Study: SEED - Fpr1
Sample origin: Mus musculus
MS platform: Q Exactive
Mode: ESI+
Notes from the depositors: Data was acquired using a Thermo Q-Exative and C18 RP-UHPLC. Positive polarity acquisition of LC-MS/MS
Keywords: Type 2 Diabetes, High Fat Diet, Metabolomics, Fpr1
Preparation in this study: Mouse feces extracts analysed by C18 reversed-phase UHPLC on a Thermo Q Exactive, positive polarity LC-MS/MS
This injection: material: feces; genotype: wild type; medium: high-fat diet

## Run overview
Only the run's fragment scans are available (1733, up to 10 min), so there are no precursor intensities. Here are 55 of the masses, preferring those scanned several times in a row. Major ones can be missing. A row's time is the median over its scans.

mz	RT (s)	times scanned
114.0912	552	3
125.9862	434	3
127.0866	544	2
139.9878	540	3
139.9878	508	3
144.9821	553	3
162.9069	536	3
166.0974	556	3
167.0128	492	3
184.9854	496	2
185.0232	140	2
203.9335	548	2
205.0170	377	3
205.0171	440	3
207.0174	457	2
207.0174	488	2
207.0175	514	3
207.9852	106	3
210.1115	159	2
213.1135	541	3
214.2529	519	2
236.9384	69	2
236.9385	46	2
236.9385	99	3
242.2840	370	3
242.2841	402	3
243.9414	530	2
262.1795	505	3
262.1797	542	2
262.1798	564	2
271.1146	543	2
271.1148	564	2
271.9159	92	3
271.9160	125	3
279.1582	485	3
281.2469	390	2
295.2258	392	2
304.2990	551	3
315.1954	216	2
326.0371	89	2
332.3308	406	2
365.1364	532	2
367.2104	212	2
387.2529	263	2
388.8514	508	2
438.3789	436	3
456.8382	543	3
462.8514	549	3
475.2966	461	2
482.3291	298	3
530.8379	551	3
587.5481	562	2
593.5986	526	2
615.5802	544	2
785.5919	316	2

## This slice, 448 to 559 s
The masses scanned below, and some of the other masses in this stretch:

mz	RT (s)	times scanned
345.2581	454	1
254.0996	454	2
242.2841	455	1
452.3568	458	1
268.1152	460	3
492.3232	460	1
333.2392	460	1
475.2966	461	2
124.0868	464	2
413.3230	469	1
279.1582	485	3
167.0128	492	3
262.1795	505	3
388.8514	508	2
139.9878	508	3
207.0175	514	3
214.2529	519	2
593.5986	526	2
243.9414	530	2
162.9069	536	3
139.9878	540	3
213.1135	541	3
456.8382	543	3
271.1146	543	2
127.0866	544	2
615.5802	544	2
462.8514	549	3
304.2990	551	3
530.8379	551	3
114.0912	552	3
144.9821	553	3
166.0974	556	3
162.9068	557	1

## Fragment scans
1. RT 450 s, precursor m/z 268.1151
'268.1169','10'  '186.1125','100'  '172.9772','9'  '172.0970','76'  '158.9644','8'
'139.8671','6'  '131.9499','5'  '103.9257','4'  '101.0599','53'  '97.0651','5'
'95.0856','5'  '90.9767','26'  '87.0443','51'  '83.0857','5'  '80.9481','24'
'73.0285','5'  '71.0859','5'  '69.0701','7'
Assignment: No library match. Formula candidates: C11H19NNaO5+ 0.13; C11H17F3NO3+ 0.09. Fragments with one fitting formula: 172.0970 C8H14NO3+, 101.0599 C5H9O2+, 97.0651 C6H9O+, 87.0443 C4H7O2+, 83.0857 C6H11+, 69.0701 C5H9+.

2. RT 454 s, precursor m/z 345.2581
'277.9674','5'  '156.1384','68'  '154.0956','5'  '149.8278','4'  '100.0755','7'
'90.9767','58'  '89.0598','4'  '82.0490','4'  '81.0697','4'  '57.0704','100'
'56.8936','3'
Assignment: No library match. Formula: undetermined. Fragments with one fitting formula: 156.1384 C9H18NO+, 100.0755 C5H10NO+, 57.0704 C4H9+.

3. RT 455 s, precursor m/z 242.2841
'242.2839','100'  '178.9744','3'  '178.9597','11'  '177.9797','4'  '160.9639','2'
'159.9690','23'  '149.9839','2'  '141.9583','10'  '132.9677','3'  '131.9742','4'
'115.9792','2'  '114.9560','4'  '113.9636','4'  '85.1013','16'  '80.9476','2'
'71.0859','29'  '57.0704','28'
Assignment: Ion formula C16H36N+; adduct and structure open. Class: Organonitrogen compounds. This scan alone may not settle the call.
Assigned peaks: 57.0704: C4H9+; 71.0859: C5H11+; 85.1013: C6H13+; 242.2839: C16H36N+ (precursor)

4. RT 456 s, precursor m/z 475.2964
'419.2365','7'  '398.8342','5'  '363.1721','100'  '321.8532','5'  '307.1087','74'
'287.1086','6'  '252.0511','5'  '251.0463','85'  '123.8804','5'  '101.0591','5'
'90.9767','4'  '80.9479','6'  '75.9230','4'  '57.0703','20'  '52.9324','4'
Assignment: [M+H]+ of C28H43O4P; best candidate, uncertain: bis(2,4-ditert-butylphenyl) hydrogen phosphate, CC(C)(C)c1ccc(OP(=O)(O)Oc2ccc(C(C)(C)C)cc2C(C)(C)C)c(C(C)(C)C)c1.
Possible structures for C28H43O4P [M+H]+ (probability): 57% bis(2,4-ditert-butylphenyl) hydrogen phosphate, CC(C)(C)c1ccc(OP(=O)(O)Oc2ccc(C(C)(C)C)cc2C(C)(C)C)c(C(C)(C)C)c1; 43% none of these
Assigned peaks: 57.0703: C4H9+; 251.0463: C12H12O4P+; 307.1087: C16H20O4P+; 363.1721: C20H28O4P+; 419.2365: C24H36O4P+ (loss of C4H8)

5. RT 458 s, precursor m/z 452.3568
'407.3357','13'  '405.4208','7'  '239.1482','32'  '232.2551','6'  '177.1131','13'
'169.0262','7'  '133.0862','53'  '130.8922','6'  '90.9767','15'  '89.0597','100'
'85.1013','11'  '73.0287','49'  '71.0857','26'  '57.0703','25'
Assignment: Ion C23H50NO7+, likely [M+NH4]+ of C23H46O7; structure open.
Possible structures for C23H46O7 [M+NH4]+ (probability): 9% CCCCCCCCCCCCOCCOCCOCCOCCOCCOC=O (in silico); 7% C=CCCCCCCCCCOCCOCCOCCOCCOCCOCCO; 84% none of these
Assigned peaks: 57.0703: C4H9+; 71.0857: C5H11+; 73.0287: C3H5O2+; 85.1013: C6H13+; 89.0597: C4H9O2+; 133.0862: C6H13O3+; 177.1131: C8H17O4+; 239.1482: C10H23O6+; 407.3357: C22H47O6+ (loss of CH3NO)

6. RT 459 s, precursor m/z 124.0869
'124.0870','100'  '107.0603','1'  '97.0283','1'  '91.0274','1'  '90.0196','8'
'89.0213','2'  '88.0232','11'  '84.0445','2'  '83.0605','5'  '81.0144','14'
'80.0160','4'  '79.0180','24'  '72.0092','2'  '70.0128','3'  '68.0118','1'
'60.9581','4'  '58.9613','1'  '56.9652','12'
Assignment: Best ion formula, uncertain: C6H10N3+.

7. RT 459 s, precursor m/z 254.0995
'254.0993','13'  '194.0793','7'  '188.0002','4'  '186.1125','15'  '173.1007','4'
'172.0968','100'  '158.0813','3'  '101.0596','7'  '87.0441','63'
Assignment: [M+Na]+ of C10H17NO5; best candidate, uncertain: 2-[acetyl(2-acetyloxyethyl)amino]ethyl acetate, CC(=O)OCCN(CCOC(C)=O)C(C)=O.
Possible structures for C10H17NO5 [M+Na]+ (probability): 65% 2-[acetyl(2-acetyloxyethyl)amino]ethyl acetate, CC(=O)OCCN(CCOC(C)=O)C(C)=O; 35% none of these
Assigned peaks: 87.0441: C4H7O2+; 101.0596: C5H9O2+; 172.0968: C8H14NO3+ (loss of C2H3NaO2); 186.1125: C9H16NO3+ (loss of CHNaO2); 194.0793: C8H13NNaO3+ (loss of C2H4O2); 254.0993: C10H17NNaO5+ (precursor)

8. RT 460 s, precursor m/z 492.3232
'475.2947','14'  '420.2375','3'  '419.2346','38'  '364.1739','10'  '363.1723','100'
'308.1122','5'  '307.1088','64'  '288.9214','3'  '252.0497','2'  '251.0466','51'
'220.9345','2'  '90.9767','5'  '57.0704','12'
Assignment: Appears at about the same time as scan 4, and together they fit one molecule, C28H43O4P, as [M+H]+ there and [M+NH4]+ here. [M+NH4]+ of C28H43O4P; best candidate, uncertain: bis(2,4-ditert-butylphenyl) hydrogen phosphate, CC(C)(C)c1ccc(OP(=O)(O)Oc2ccc(C(C)(C)C)cc2C(C)(C)C)c(C(C)(C)C)c1.
Possible structures for C28H43O4P [M+NH4]+ (probability): 64% bis(2,4-ditert-butylphenyl) hydrogen phosphate, CC(C)(C)c1ccc(OP(=O)(O)Oc2ccc(C(C)(C)C)cc2C(C)(C)C)c(C(C)(C)C)c1; 4% bis(2,6-ditert-butylphenyl) hydrogen phosphate, CC(C)(C)c1cccc(C(C)(C)C)c1OP(=O)(O)Oc1c(C(C)(C)C)cccc1C(C)(C)C; 3% bis(3,5-ditert-butylphenyl) hydrogen phosphate, CC(C)(C)c1cc(OP(=O)(O)Oc2cc(C(C)(C)C)cc(C(C)(C)C)c2)cc(C(C)(C)C)c1; 29% none of these
Assigned peaks: 57.0704: C4H9+; 251.0466: C12H12O4P+; 307.1088: C16H20O4P+; 363.1723: C20H28O4P+; 419.2346: C24H36O4P+ (loss of C4H11N)

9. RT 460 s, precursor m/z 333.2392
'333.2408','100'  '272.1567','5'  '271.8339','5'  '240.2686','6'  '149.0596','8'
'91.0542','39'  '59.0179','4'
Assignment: Likely the lipid FA 18:2;O methyl ester (C19H34O3, [M+Na]+). Another ion of the same compound would help confirm this.
Assigned peaks: 91.0542: C7H7+; 333.2408: C19H34NaO3+ (precursor)

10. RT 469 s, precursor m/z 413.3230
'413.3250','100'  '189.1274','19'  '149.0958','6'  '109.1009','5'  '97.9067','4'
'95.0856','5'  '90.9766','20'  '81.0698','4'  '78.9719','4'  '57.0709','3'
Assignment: Ion formula C22H46NaO5+; adduct and structure open. Another ion of the same compound would help confirm this.

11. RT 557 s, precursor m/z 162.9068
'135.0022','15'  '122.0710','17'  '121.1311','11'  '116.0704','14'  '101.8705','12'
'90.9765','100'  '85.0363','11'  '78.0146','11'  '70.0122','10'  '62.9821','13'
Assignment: Likely inorganic or metal-containing ion. This scan alone may not settle the call.

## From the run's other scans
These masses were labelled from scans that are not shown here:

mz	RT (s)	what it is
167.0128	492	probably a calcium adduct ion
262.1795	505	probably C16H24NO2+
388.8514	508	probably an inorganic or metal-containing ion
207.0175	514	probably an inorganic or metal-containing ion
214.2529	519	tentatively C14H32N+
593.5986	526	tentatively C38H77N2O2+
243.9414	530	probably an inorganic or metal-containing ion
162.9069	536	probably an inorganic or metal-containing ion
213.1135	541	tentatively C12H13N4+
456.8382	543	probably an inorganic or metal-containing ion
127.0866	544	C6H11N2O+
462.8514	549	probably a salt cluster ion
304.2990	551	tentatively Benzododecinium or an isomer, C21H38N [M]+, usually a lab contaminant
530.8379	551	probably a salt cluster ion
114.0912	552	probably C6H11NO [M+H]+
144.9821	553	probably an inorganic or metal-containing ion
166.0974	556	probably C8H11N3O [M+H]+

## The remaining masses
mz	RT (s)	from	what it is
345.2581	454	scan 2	unassigned
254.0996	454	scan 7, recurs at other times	tentatively 2-[acetyl(2-acetyloxyethyl)amino]ethyl acetate, C10H17NO5 [M+Na]+, usually a lab contaminant (perhaps background, or a peak's tail)
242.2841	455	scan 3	probably C16H36N+
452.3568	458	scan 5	probably C23H46O7 [M+NH4]+
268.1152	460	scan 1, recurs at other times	unassigned (perhaps background, or a peak's tail)
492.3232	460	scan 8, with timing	probably [M+NH4]+ of the molecule that gives 475.2966 (C28H43O4P), usually a lab contaminant
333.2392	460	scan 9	likely FA 18:2;O methyl ester, C19H34O3 [M+Na]+
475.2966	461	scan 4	tentatively bis(2,4-ditert-butylphenyl) hydrogen phosphate, C28H43O4P [M+H]+, usually a lab contaminant
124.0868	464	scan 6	tentatively C6H10N3+
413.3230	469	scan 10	probably C22H46NaO5+
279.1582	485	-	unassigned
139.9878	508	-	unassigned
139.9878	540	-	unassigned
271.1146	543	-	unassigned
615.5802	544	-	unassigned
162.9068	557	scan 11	probably an inorganic or metal-containing ion

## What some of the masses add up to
- At 461 s, 2 masses probably come from one molecule, tentatively bis(2,4-ditert-butylphenyl) hydrogen phosphate (C28H43O4P), usually a lab contaminant: 475.2966 [M+H]+ and 492.3232 [M+NH4]+.